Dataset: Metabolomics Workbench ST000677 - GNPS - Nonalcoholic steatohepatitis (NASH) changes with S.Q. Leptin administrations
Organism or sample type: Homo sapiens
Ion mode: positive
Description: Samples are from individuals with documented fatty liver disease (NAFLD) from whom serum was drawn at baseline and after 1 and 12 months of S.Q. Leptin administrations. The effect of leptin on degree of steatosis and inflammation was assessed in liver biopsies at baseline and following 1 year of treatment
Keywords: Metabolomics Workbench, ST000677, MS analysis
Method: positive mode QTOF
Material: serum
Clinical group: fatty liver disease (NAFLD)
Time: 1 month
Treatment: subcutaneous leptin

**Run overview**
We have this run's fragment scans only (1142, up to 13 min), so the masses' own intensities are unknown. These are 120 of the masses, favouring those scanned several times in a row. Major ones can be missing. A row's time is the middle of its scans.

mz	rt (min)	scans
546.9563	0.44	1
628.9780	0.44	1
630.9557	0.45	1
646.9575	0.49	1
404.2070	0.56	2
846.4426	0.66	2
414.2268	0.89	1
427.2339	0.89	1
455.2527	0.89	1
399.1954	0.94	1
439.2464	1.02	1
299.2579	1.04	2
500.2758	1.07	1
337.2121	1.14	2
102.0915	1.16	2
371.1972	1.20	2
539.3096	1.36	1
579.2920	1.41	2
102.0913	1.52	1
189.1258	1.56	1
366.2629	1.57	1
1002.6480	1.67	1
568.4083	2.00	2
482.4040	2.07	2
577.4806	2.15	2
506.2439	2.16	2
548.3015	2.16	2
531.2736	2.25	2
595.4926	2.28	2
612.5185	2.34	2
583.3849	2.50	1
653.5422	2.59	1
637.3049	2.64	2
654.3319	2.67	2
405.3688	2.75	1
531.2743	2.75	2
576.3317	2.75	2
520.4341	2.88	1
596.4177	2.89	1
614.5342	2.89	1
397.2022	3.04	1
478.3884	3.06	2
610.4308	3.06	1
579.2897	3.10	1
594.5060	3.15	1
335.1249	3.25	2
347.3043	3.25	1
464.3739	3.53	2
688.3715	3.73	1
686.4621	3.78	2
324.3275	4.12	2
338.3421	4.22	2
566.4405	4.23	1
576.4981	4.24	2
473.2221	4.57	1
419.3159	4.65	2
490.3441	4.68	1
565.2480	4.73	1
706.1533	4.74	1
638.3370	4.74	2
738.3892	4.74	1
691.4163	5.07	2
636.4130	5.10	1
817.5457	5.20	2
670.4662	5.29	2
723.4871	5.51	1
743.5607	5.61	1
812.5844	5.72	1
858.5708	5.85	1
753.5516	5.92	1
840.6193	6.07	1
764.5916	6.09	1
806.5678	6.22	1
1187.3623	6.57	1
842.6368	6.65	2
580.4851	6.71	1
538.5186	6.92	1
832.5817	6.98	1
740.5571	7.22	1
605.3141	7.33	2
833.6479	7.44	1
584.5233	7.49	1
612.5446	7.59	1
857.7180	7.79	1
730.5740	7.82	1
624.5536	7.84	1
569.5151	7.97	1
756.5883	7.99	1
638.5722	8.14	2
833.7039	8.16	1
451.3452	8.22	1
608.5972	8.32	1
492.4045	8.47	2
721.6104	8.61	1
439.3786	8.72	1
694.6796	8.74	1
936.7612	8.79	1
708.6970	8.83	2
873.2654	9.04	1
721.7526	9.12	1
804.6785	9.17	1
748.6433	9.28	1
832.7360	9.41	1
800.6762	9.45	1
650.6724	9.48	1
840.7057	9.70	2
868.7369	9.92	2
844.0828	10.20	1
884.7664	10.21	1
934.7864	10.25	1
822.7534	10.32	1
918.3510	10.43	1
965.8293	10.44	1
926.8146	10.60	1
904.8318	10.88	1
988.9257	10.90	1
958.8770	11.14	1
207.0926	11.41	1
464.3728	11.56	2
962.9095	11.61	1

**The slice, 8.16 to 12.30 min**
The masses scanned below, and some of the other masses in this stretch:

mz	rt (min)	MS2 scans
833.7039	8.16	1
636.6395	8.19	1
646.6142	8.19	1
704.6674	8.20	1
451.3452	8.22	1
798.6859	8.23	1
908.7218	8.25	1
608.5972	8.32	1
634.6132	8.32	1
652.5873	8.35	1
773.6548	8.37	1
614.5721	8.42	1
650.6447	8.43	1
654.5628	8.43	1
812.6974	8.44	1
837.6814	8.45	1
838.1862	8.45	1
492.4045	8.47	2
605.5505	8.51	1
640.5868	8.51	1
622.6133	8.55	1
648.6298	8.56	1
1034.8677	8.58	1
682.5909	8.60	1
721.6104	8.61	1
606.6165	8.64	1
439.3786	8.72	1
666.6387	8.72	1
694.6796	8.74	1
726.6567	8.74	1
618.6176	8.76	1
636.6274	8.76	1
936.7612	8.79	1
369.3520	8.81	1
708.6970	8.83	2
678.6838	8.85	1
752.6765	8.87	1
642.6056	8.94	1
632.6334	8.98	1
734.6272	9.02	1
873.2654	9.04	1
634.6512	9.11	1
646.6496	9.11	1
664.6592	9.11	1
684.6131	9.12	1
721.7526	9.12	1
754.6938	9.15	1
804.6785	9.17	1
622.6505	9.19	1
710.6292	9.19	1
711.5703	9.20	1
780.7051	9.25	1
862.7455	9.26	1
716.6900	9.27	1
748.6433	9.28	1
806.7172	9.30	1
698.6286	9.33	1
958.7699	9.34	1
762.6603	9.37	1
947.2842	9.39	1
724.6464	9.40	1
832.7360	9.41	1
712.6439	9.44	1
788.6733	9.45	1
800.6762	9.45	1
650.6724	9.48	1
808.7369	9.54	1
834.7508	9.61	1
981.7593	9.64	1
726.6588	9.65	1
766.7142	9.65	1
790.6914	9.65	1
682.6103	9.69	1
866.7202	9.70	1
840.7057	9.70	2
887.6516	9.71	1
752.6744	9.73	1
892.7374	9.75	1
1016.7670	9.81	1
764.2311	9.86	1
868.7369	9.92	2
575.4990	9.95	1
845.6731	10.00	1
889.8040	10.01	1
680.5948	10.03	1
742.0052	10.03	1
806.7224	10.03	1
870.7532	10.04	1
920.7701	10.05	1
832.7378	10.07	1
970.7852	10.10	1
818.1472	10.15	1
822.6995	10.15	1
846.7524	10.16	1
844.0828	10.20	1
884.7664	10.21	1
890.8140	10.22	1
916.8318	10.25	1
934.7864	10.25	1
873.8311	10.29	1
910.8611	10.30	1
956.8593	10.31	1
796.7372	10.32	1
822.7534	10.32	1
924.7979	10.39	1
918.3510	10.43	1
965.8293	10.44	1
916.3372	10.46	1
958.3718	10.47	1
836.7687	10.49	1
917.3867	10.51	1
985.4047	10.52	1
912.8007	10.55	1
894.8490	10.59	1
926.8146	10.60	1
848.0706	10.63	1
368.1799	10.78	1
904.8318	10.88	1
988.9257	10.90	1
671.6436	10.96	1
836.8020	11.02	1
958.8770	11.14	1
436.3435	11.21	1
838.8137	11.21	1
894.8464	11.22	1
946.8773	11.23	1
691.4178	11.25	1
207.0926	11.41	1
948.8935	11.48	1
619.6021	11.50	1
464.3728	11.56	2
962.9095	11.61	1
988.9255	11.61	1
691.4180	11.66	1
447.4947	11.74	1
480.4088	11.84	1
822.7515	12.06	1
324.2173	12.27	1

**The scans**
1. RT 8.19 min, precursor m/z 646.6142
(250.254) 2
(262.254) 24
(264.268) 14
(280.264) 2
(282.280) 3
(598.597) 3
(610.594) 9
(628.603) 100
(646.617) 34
Ion formula C42H80NO3+; adduct and structure open. Class: Sphingolipids.
Fragment ions: 262.254 = C18H32N+; 264.268 = C18H34N+; 610.594 = C42H76NO+; 628.603 = C42H78NO2+; 646.617 = C42H80NO3+ precursor

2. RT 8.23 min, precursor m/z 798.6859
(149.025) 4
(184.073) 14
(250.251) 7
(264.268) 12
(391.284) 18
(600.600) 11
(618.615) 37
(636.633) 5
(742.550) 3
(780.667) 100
Likely formula C47H91NO8 ([M+H]+, ion C47H92NO8+). Class: Sphingolipids.
Fragment ions: 264.268 = C18H34N+; 391.284 = C24H39O4+; 618.615 = C41H80NO2+; 636.633 = C41H82NO3+; 780.667 = C47H90NO7+

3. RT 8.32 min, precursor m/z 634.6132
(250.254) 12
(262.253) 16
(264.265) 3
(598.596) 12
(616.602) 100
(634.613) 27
Likely formula C41H79NO3 ([M+H]+, ion C41H80NO3+).
Fragment ions: 250.254 = C17H32N+; 262.253 = C18H32N+; 598.596 = C41H76NO+; 616.602 = C41H78NO2+; 634.613 = C41H80NO3+ precursor

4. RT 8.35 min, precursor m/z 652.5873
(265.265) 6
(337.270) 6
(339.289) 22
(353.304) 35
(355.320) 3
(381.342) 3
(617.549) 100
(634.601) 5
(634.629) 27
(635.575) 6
The fragments point to diacylglycerol: DG 18:1_19:1, C40H74O5, [M+NH4]+. Chain lengths come from the fragments; sn-positions and double-bond positions are open.
Fragment ions: 339.289 = C21H39O3+; 353.304 = C22H41O3+; 617.549 = C40H73O4+

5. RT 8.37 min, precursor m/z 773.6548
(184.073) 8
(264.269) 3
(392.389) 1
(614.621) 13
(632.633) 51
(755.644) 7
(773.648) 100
Ion formula C44H90N2O6P+; adduct and structure open. Class: Organic phosphoric acids and derivatives.
Fragment ions: 184.073 = C5H15NO4P+; 264.269 = C18H34N+; 614.621 = C42H80NO+; 632.633 = C42H82NO2+; 755.644 = C44H88N2O5P+; 773.648 = C44H90N2O6P+ precursor

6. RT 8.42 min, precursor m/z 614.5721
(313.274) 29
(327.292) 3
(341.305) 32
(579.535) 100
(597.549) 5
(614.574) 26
[M+NH4]+ of DG 16:0_18:0, C37H72O5 (rule-based lipid annotation). Branching and the place of the chain on the backbone are not determined.
Fragment ions: 313.274 = C19H37O3+; 341.305 = C21H41O3+; 579.535 = C37H71O4+; 597.549 = C37H73O5+; 614.574 = C37H76NO5+ precursor

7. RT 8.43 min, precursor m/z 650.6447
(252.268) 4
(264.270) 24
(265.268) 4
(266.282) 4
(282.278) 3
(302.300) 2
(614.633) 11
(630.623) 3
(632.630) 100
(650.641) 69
Likely formula C42H83NO3 ([M+H]+, ion C42H84NO3+). Class: Sphingolipids.
Fragment ions: 264.270 = C18H34N+; 632.630 = C42H82NO2+; 650.641 = C42H84NO3+ precursor

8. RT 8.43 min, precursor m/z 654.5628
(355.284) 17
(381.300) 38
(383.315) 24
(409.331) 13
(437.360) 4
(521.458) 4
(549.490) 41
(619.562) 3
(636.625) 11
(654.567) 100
[M+NH4]+ of TG 36:1, C39H72O6 (rule-based lipid annotation).
Fragment ions: 355.284 = C21H39O4+; 381.300 = C23H41O4+; 383.315 = C23H43O4+; 409.331 = C25H45O4+; 437.360 = C27H49O4+; 521.458 = C33H61O4+; 549.490 = C35H65O4+; 654.567 = C39H76NO6+ precursor

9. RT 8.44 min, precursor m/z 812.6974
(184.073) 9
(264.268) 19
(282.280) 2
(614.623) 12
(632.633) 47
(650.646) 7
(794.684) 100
Likely formula C48H93NO8 ([M+H]+, ion C48H94NO8+). Class: Sphingolipids.
Fragment ions: 264.268 = C18H34N+; 614.623 = C42H80NO+; 632.633 = C42H82NO2+; 650.646 = C42H84NO3+; 794.684 = C48H92NO7+

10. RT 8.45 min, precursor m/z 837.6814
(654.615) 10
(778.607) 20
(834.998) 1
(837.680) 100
Probably SM 42:1;O2, C47H95N2O6P, as [M+Na]+.
Fragment ions: 778.607 = C44H86NNaO6P+; 837.680 = C47H95N2NaO6P+ precursor

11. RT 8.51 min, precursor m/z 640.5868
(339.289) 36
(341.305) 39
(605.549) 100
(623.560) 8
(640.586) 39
diacylglycerol; DG 18:0_18:1; C39H74O5; [M+NH4]+. Chain lengths come from the fragments; sn-positions and double-bond positions are open.
Fragment ions: 339.289 = C21H39O3+; 341.305 = C21H41O3+; 605.549 = C39H73O4+; 623.560 = C39H75O5+; 640.586 = C39H78NO5+ precursor

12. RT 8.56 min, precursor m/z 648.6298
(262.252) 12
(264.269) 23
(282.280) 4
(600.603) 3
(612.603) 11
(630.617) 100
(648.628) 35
Ion formula C42H82NO3+; adduct and structure open. Class: Sphingolipids.
Fragment ions: 262.252 = C18H32N+; 264.269 = C18H34N+; 630.617 = C42H80NO2+; 648.628 = C42H82NO3+ precursor

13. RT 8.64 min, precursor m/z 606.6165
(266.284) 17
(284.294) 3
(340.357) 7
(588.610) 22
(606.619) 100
Ion formula C40H80NO2+; adduct and structure open. Class: Sphingolipids.
Structure candidates for C40H79NO2 [M+H]+, most likely first: N-[(E,2S,3R)-3-hydroxyoctadec-4-en-2-yl]docosanamide, CCCCCCCCCCCCCC=CC(O)C(C)NC(=O)CCCCCCCCCCCCCCCCCCCCC (43%); CCCCCCCCCCCCCC=CC(O)CCNC(=O)CCCCCCCCCCCCCCCCCCCCC (in silico) (3%); CCCCCCCCCCCCCC=CCC(CO)NC(=O)CCCCCCCCCCCCCCCCCCCCC (in silico) (3%); not listed (51%)
Fragment ions: 266.284 = C18H36N+; 284.294 = C18H38NO+; 340.357 = C22H46NO+; 588.610 = C40H78NO+; 606.619 = C40H80NO2+ precursor

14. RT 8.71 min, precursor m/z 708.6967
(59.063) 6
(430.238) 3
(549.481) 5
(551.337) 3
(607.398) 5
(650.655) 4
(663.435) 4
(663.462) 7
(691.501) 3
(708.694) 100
No formula scored well. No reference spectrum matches.

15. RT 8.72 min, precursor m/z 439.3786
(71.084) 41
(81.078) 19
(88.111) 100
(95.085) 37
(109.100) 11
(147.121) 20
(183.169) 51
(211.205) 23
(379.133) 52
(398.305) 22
Low-mass fragments fit 95.085 C7H11+. No formula scored well. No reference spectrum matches.

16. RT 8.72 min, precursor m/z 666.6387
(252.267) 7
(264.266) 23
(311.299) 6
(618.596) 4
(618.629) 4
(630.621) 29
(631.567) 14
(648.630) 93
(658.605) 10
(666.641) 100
[M+H]+ of Cer 42:1;O3, C42H83NO4.
Fragment ions: 252.267 = C17H34N+; 630.621 = C42H80NO2+; 648.630 = C42H82NO3+; 666.641 = C42H84NO4+ precursor

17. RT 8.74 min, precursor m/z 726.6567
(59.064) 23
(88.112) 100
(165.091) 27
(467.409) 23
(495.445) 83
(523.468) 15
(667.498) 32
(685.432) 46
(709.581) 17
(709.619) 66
Formula only (level 4): ion C44H88NO6+; adduct uncertain.
Fragment ions: 88.112 = C5H14N+; 165.091 = C10H13O2+; 467.409 = C29H55O4+

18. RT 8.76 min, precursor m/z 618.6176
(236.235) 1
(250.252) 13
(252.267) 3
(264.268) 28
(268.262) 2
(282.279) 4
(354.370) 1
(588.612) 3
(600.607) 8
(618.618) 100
Ion formula C41H80NO2+; adduct and structure open. Class: Sphingolipids.
Fragment ions: 250.252 = C17H32N+; 252.267 = C17H34N+; 264.268 = C18H34N+; 282.279 = C18H36NO+; 600.607 = C41H78NO+; 618.618 = C41H80NO2+ precursor

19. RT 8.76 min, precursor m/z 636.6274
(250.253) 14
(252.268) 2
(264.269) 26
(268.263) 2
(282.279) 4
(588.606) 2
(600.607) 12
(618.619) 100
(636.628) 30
Likely formula C41H81NO3 ([M+H]+, ion C41H82NO3+). Class: Sphingolipids.
Fragment ions: 250.253 = C17H32N+; 264.269 = C18H34N+; 600.607 = C41H78NO+; 618.619 = C41H80NO2+; 636.628 = C41H82NO3+ precursor

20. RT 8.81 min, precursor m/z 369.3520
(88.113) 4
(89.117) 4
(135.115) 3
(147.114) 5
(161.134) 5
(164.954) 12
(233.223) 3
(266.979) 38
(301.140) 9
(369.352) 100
Best ion formula, uncertain: C27H45+. This spectrum alone may not be enough to confirm it.

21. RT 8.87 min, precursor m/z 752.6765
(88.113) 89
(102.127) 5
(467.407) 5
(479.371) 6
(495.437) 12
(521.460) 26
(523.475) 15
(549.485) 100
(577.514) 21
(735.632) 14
Ion formula C46H90NO6+; adduct and structure open. Class: Glycerolipids.
Fragment ions: 467.407 = C29H55O4+; 521.460 = C33H61O4+; 523.475 = C33H63O4+; 549.485 = C35H65O4+

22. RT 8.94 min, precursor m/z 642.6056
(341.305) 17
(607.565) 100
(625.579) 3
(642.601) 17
Best ion formula, uncertain: C39H80NO5+.
Fragment ions: 341.305 = C21H41O3+; 607.565 = C39H75O4+; 642.601 = C39H80NO5+ precursor

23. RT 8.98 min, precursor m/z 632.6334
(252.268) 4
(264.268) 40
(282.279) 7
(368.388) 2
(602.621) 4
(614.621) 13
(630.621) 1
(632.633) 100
Ion formula C42H82NO2+; adduct and structure open. Class: Sphingolipids.
Fragment ions: 252.268 = C17H34N+; 264.268 = C18H34N+; 282.279 = C18H36NO+; 368.388 = C24H50NO+; 602.621 = C41H80NO+; 614.621 = C42H80NO+; 632.633 = C42H82NO2+ precursor

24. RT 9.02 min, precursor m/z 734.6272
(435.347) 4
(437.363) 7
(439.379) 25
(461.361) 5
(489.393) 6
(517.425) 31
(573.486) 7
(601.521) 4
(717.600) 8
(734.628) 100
[M+NH4]+ of TG 42:3, C45H80O6 (rule-based lipid annotation).
Fragment ions: 435.347 = C27H47O4+; 437.363 = C27H49O4+; 439.379 = C27H51O4+; 461.361 = C29H49O4+; 489.393 = C31H53O4+; 517.425 = C33H57O4+; 573.486 = C37H65O4+; 601.521 = C39H69O4+; 717.600 = C45H81O6+; 734.628 = C45H84NO6+ precursor

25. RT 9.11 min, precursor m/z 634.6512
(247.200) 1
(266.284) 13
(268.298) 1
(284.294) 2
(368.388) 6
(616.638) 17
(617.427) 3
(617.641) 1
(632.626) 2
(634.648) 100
Ion formula C42H84NO2+; adduct and structure open.
Fragment ions: 266.284 = C18H36N+; 284.294 = C18H38NO+; 368.388 = C24H50NO+; 616.638 = C42H82NO+; 634.648 = C42H84NO2+ precursor

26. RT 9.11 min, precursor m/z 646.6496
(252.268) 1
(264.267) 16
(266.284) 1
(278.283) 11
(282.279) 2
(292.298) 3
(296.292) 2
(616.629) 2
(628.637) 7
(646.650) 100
Ion formula C43H84NO2+; adduct and structure open. Class: Sphingolipids.
Fragment ions: 252.268 = C17H34N+; 264.267 = C18H34N+; 266.284 = C18H36N+; 278.283 = C19H36N+; 282.279 = C18H36NO+; 628.637 = C43H82NO+; 646.650 = C43H84NO2+ precursor

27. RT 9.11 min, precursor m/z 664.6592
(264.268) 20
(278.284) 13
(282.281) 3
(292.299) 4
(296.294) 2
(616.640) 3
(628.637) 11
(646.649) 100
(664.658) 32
Likely formula C43H85NO3 ([M+H]+, ion C43H86NO3+). Class: Sphingolipids.
Fragment ions: 264.268 = C18H34N+; 278.284 = C19H36N+; 628.637 = C43H82NO+; 646.649 = C43H84NO2+; 664.658 = C43H86NO3+ precursor

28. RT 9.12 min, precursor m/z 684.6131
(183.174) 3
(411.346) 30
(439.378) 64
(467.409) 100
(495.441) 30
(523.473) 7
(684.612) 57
triacylglycerol; TG 38:0; C41H78O6; [M+NH4]+. Only the total of carbons and double bonds is known.
Fragment ions: 411.346 = C25H47O4+; 439.378 = C27H51O4+; 467.409 = C29H55O4+; 495.441 = C31H59O4+; 523.473 = C33H63O4+; 684.612 = C41H82NO6+ precursor

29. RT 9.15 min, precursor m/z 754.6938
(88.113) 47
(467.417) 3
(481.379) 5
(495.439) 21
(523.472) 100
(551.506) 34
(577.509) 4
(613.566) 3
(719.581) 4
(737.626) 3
Ion formula C46H92NO6+; adduct and structure open. Class: Glycerolipids.
Fragment ions: 495.439 = C31H59O4+; 523.472 = C33H63O4+; 551.506 = C35H67O4+

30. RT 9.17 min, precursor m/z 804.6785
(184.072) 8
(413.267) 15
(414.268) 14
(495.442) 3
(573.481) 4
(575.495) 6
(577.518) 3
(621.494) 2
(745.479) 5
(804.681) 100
Lipid: PC O-38:0 (C46H94NO7P, [M+H]+).
Fragment ions: 495.442 = C31H59O4+; 804.681 = C46H95NO7P+ precursor

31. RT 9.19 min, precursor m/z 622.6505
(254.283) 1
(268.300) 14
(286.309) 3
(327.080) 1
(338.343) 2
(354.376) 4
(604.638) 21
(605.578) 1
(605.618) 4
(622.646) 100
Likely formula C41H83NO2 ([M+H]+, ion C41H84NO2+). Class: Fatty Acyls.
Structure candidates for C41H83NO2 [M+H]+, most likely first: CCCCCCCCCCCCCCCCCCCCCCC(=O)NC(C)C(O)CCCCCCCCCCCCCCC (in silico) (19%); not listed (81%)
Fragment ions: 254.283 = C17H36N+; 268.300 = C18H38N+; 286.309 = C18H40NO+; 338.343 = C22H44NO+; 604.638 = C41H82NO+; 622.646 = C41H84NO2+ precursor

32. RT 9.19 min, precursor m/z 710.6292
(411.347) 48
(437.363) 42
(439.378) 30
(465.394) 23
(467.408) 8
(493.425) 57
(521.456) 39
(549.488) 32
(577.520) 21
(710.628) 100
triacylglycerol; TG 40:1; C43H80O6; [M+NH4]+.
Fragment ions: 411.347 = C25H47O4+; 437.363 = C27H49O4+; 439.378 = C27H51O4+; 465.394 = C29H53O4+; 467.408 = C29H55O4+; 493.425 = C31H57O4+; 521.456 = C33H61O4+; 549.488 = C35H65O4+; 577.520 = C37H69O4+; 710.628 = C43H84NO6+ precursor

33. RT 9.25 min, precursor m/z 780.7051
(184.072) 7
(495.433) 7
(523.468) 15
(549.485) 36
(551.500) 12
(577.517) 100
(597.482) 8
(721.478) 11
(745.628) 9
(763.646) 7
Best ion formula, uncertain: C48H94NO6+.
Fragment ions: 549.485 = C35H65O4+; 551.500 = C35H67O4+; 577.517 = C37H69O4+

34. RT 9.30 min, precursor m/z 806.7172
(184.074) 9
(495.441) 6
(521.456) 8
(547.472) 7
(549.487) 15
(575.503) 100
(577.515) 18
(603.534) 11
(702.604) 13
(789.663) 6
Lipid: TG 47:2 (C50H92O6, [M+NH4]+).
Fragment ions: 495.441 = C31H59O4+; 521.456 = C33H61O4+; 547.472 = C35H63O4+; 549.487 = C35H65O4+; 575.503 = C37H67O4+; 603.534 = C39H71O4+

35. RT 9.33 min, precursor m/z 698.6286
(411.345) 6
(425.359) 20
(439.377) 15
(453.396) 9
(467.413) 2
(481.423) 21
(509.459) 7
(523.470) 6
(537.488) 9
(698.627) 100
[M+NH4]+ of TG 39:0, C42H80O6 (rule-based lipid annotation).
Fragment ions: 411.345 = C25H47O4+; 439.377 = C27H51O4+; 453.396 = C28H53O4+; 481.423 = C30H57O4+; 509.459 = C32H61O4+; 523.470 = C33H63O4+; 537.488 = C34H65O4+; 698.627 = C42H84NO6+ precursor

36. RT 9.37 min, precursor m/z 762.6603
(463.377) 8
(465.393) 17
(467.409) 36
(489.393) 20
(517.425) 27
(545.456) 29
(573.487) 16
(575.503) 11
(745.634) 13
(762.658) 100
Level 3: TG 44:3 | C47H84O6 | [M+NH4]+. Sum composition; the individual chains are not resolved.
Fragment ions: 463.377 = C29H51O4+; 465.393 = C29H53O4+; 467.409 = C29H55O4+; 489.393 = C31H53O4+; 517.425 = C33H57O4+; 545.456 = C35H61O4+; 573.487 = C37H65O4+; 575.503 = C37H67O4+; 745.634 = C47H85O6+; 762.658 = C47H88NO6+ precursor

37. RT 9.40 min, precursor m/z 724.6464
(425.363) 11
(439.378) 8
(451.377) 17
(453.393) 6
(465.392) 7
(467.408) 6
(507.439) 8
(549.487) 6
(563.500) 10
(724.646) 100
triacylglycerol; TG 41:1; C44H82O6; [M+NH4]+.
Fragment ions: 425.363 = C26H49O4+; 439.378 = C27H51O4+; 451.377 = C28H51O4+; 453.393 = C28H53O4+; 465.392 = C29H53O4+; 467.408 = C29H55O4+; 507.439 = C32H59O4+; 549.487 = C35H65O4+; 563.500 = C36H67O4+; 724.646 = C44H86NO6+ precursor

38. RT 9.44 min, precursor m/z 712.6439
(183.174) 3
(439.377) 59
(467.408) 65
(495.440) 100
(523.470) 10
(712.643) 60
triacylglycerol; TG 40:0; C43H82O6; [M+NH4]+.
Fragment ions: 439.377 = C27H51O4+; 467.408 = C29H55O4+; 495.440 = C31H59O4+; 523.470 = C33H63O4+; 712.643 = C43H86NO6+ precursor

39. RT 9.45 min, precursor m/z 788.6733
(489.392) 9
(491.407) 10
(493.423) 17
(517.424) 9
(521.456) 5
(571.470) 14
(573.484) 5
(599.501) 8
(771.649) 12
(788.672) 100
triacylglycerol; TG 46:4; C49H86O6; [M+NH4]+.
Fragment ions: 489.392 = C31H53O4+; 491.407 = C31H55O4+; 493.423 = C31H57O4+; 517.424 = C33H57O4+; 521.456 = C33H61O4+; 571.470 = C37H63O4+; 573.484 = C37H65O4+; 599.501 = C39H67O4+; 771.649 = C49H87O6+; 788.672 = C49H90NO6+ precursor

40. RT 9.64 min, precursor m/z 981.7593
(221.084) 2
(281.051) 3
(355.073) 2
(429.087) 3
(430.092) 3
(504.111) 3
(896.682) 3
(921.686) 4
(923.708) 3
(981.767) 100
No formula scored well. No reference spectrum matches.

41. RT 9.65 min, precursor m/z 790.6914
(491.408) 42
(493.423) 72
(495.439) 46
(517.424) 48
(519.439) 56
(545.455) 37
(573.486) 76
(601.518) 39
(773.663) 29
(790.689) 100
Level 3: TG 46:3 | C49H88O6 | [M+NH4]+.
Fragment ions: 491.408 = C31H55O4+; 493.423 = C31H57O4+; 495.439 = C31H59O4+; 517.424 = C33H57O4+; 519.439 = C33H59O4+; 545.455 = C35H61O4+; 573.486 = C37H65O4+; 601.518 = C39H69O4+; 773.663 = C49H89O6+; 790.689 = C49H92NO6+ precursor

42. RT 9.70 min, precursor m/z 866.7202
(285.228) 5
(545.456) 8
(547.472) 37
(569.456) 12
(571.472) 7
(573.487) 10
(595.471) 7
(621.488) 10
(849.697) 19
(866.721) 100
Level 3: TG 52:7 | C55H92O6 | [M+NH4]+.
Fragment ions: 545.456 = C35H61O4+; 547.472 = C35H63O4+; 569.456 = C37H61O4+; 571.472 = C37H63O4+; 573.487 = C37H65O4+; 595.471 = C39H63O4+; 621.488 = C41H65O4+; 849.697 = C55H93O6+; 866.721 = C55H96NO6+ precursor

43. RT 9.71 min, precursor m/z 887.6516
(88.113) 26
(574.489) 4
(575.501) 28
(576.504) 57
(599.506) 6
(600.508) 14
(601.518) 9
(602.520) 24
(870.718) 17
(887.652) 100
Elutes with scan 42, and together they fit one molecule, C55H92O6, as [M+NH4]+ there and [M+K]+ here. So this ion is probably C55H92KO6+.
Fragment ions: 575.501 = C37H67O4+; 576.504 = C39H69K+•; 599.506 = C39H67O4+; 600.508 = C39H68O4+•; 601.518 = C39H69O4+; 602.520 = C41H71K+•; 887.652 = C55H92KO6+ precursor

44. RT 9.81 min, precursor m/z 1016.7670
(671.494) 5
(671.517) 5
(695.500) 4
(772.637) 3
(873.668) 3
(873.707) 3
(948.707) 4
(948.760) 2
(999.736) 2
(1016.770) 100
Best ion formula, uncertain: C67H102NO6+.
Fragment ions: 671.494 = C44H65NO4+•; 671.517 = C49H67O+; 695.500 = C47H67O4+; 772.637 = C55H82NO+; 873.668 = C59H87NO4+•; 873.707 = C61H93O3+; 948.707 = C62H94NO6+; 1016.770 = C67H102NO6+ precursor

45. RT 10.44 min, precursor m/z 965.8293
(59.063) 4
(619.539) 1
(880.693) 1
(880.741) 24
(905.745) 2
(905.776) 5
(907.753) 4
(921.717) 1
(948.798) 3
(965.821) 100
Best ion formula, uncertain: C61H109N2O6+. This ion alone may not settle the call.
Fragment ions: 619.539 = C38H71N2O4+; 880.741 = C56H98NO6+; 905.776 = C58H101N2O5+; 907.753 = C57H99N2O6+; 948.798 = C61H106NO6+; 965.821 = C61H109N2O6+ precursor

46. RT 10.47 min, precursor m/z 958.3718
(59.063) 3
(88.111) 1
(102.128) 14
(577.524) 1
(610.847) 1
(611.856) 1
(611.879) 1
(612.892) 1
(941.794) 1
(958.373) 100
Low-mass fragments fit 102.128 C6H16N+, 88.111 C5H14N+. No formula scored well. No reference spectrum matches.

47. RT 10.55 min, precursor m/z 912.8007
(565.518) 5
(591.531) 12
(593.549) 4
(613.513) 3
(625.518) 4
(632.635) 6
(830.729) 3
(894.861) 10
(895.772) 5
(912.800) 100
Ion formula C58H106NO6+; adduct and structure open. Class: Glycerolipids.
Fragment ions: 565.518 = C36H69O4+; 593.549 = C38H73O4+; 625.518 = C41H69O4+; 632.635 = C42H82NO2+; 895.772 = C58H103O6+; 912.800 = C58H106NO6+ precursor

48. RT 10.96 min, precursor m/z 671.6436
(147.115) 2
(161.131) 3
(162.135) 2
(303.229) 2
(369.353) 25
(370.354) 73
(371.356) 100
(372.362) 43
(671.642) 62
Formula candidates: C44H83N2O2+, score 0.37. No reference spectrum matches.

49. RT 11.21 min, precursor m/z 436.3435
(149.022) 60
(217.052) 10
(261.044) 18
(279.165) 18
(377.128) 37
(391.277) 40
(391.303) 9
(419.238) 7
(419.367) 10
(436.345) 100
Ion formula C26H46NO4+; adduct and structure open. A better scan would help confirm this.

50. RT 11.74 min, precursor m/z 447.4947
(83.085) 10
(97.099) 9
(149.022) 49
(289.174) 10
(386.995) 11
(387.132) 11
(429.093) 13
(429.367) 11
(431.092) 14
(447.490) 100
Low-mass fragments fit 83.085 C6H11+. No formula scored well. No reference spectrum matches.

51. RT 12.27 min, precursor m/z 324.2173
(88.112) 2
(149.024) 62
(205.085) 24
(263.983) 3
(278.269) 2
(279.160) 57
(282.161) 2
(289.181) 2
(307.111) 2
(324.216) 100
Best ion formula, uncertain: C18H30NO4+. This spectrum alone may not be enough to confirm it.
Structure candidates for C18H26O4 [M+NH4]+, most likely first: Dipentyl phthalate, CCCCCOC(=O)c1ccccc1C(=O)OCCCCC (21%); not listed (79%)
Fragment ions: 149.024 = C8H5O3+; 279.160 = C16H23O4+; 324.216 = C18H30NO4+ precursor

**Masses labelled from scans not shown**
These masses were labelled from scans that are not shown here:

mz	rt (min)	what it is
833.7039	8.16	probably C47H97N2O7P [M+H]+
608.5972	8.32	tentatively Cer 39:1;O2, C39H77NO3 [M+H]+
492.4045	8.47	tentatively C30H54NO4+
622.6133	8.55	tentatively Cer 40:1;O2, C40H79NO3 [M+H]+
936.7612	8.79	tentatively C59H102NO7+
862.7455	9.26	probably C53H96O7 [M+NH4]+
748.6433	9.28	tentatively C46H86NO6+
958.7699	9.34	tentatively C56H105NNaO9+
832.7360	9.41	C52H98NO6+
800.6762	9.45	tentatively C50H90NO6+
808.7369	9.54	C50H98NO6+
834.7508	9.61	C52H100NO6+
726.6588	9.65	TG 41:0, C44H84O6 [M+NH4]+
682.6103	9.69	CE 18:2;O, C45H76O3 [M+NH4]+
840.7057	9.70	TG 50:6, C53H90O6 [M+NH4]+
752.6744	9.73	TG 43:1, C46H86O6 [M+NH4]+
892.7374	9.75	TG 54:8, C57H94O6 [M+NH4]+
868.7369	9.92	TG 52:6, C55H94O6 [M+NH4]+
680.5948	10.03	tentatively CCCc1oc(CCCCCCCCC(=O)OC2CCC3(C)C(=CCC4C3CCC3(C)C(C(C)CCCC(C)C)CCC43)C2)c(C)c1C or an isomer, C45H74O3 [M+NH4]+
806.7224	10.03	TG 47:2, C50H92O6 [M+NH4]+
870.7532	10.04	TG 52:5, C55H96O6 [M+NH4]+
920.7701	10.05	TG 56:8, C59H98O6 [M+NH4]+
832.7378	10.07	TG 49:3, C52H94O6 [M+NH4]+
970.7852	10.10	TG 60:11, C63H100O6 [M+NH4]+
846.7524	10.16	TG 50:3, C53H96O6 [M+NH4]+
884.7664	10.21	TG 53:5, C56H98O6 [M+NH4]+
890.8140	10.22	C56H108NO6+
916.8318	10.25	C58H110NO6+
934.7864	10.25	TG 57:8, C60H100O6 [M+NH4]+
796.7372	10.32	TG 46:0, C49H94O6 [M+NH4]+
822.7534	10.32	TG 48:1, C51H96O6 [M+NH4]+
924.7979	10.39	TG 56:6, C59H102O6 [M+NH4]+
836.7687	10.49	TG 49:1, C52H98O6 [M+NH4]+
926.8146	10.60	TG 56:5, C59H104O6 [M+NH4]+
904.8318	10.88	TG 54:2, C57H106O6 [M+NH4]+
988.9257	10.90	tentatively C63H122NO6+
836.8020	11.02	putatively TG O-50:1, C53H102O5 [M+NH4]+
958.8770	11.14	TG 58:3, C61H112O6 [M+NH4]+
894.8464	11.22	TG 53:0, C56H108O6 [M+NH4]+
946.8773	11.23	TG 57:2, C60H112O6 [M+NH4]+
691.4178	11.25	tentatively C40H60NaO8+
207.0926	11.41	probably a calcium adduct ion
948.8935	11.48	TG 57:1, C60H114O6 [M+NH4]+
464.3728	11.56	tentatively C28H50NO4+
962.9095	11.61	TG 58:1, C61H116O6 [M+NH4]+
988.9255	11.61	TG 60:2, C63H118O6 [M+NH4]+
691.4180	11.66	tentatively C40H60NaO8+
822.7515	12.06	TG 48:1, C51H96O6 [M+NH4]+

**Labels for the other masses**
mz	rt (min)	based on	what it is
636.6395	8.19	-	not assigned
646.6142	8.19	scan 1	C42H80NO3+
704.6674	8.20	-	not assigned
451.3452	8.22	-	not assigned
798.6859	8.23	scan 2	probably C47H91NO8 [M+H]+
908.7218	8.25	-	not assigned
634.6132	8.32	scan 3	probably C41H79NO3 [M+H]+
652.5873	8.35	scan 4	DG 18:1_19:1, C40H74O5 [M+NH4]+
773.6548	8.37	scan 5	C44H90N2O6P+
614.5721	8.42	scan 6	DG 16:0_18:0, C37H72O5 [M+NH4]+
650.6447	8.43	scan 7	probably C42H83NO3 [M+H]+
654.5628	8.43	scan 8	TG 36:1, C39H72O6 [M+NH4]+
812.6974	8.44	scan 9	probably C48H93NO8 [M+H]+
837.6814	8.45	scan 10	likely SM 42:1;O2, C47H95N2O6P [M+Na]+
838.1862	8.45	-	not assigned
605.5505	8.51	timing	probably [M+H-H2O]+ of the molecule that gives 640.5868 (DG 18:0_18:1)
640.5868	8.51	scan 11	DG 18:0_18:1, C39H74O5 [M+NH4]+
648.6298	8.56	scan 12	C42H82NO3+
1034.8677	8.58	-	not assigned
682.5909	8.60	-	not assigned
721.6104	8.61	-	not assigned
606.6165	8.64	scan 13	C40H80NO2+
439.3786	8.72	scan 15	not assigned
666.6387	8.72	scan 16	Cer 42:1;O3, C42H83NO4 [M+H]+
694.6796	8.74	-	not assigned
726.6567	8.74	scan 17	C44H88NO6+
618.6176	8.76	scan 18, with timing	probably [M+H-H2O]+ of the molecule that gives 636.6274 (C41H81NO3)
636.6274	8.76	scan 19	probably C41H81NO3 [M+H]+
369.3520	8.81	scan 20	tentatively C27H45+
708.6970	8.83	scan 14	not assigned
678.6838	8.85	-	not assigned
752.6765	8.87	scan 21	C46H90NO6+
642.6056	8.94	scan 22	tentatively C39H80NO5+
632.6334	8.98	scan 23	C42H82NO2+
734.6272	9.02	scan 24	TG 42:3, C45H80O6 [M+NH4]+
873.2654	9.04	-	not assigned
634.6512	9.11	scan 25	C42H84NO2+
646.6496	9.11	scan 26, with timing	probably [M+H-H2O]+ of the molecule that gives 664.6592 (C43H85NO3)
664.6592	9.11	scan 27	probably C43H85NO3 [M+H]+
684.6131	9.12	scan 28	TG 38:0, C41H78O6 [M+NH4]+
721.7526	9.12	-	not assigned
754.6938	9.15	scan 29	C46H92NO6+
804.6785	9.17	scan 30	PC O-38:0, C46H94NO7P [M+H]+
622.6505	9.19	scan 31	probably C41H83NO2 [M+H]+
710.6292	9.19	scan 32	TG 40:1, C43H80O6 [M+NH4]+
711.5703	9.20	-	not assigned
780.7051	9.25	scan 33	tentatively C48H94NO6+
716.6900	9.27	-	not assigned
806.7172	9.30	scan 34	TG 47:2, C50H92O6 [M+NH4]+
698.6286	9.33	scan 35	TG 39:0, C42H80O6 [M+NH4]+
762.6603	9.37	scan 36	TG 44:3, C47H84O6 [M+NH4]+
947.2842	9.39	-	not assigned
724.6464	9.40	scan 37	TG 41:1, C44H82O6 [M+NH4]+
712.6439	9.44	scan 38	TG 40:0, C43H82O6 [M+NH4]+
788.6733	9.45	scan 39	TG 46:4, C49H86O6 [M+NH4]+
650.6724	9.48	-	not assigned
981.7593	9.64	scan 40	not assigned
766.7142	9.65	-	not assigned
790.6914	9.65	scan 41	TG 46:3, C49H88O6 [M+NH4]+
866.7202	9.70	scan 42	TG 52:7, C55H92O6 [M+NH4]+
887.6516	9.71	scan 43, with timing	probably [M+K]+ of the molecule that gives 866.7202 (TG 52:7)
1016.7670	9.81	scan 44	tentatively C67H102NO6+
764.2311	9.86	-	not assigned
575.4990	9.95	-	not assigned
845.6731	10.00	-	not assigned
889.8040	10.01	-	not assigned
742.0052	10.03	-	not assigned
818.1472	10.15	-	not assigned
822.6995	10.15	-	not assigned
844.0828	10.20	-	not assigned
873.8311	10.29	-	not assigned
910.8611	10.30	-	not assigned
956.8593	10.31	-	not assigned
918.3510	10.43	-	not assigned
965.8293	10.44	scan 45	tentatively C61H109N2O6+
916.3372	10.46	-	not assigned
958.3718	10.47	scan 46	not assigned
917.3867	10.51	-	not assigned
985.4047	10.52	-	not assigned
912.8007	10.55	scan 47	C58H106NO6+
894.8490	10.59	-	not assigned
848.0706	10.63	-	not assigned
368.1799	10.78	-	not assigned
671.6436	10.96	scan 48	not assigned
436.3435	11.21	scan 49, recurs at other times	probably C26H46NO4+ (perhaps background, or a peak's tail)
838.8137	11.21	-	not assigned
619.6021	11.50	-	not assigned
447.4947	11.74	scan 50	not assigned
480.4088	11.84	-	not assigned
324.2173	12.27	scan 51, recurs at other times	tentatively C18H30NO4+ (perhaps background, or a peak's tail)

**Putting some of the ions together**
- At 8.51 min, 2 masses probably come from one molecule, DG 18:0_18:1 (C39H74O5): 640.5868 [M+NH4]+ and 605.5505 [M+H-H2O]+.
- At 8.76 min, 2 masses probably come from one molecule, C41H81NO3: 636.6274 [M+H]+ and 618.6176 [M+H-H2O]+.
- At 9.11 min, 2 masses probably come from one molecule, C43H85NO3: 664.6592 [M+H]+ and 646.6496 [M+H-H2O]+.
- At 9.70 min, 2 masses probably come from one molecule, TG 52:7 (C55H92O6): 866.7202 [M+NH4]+ and 887.6516 [M+K]+.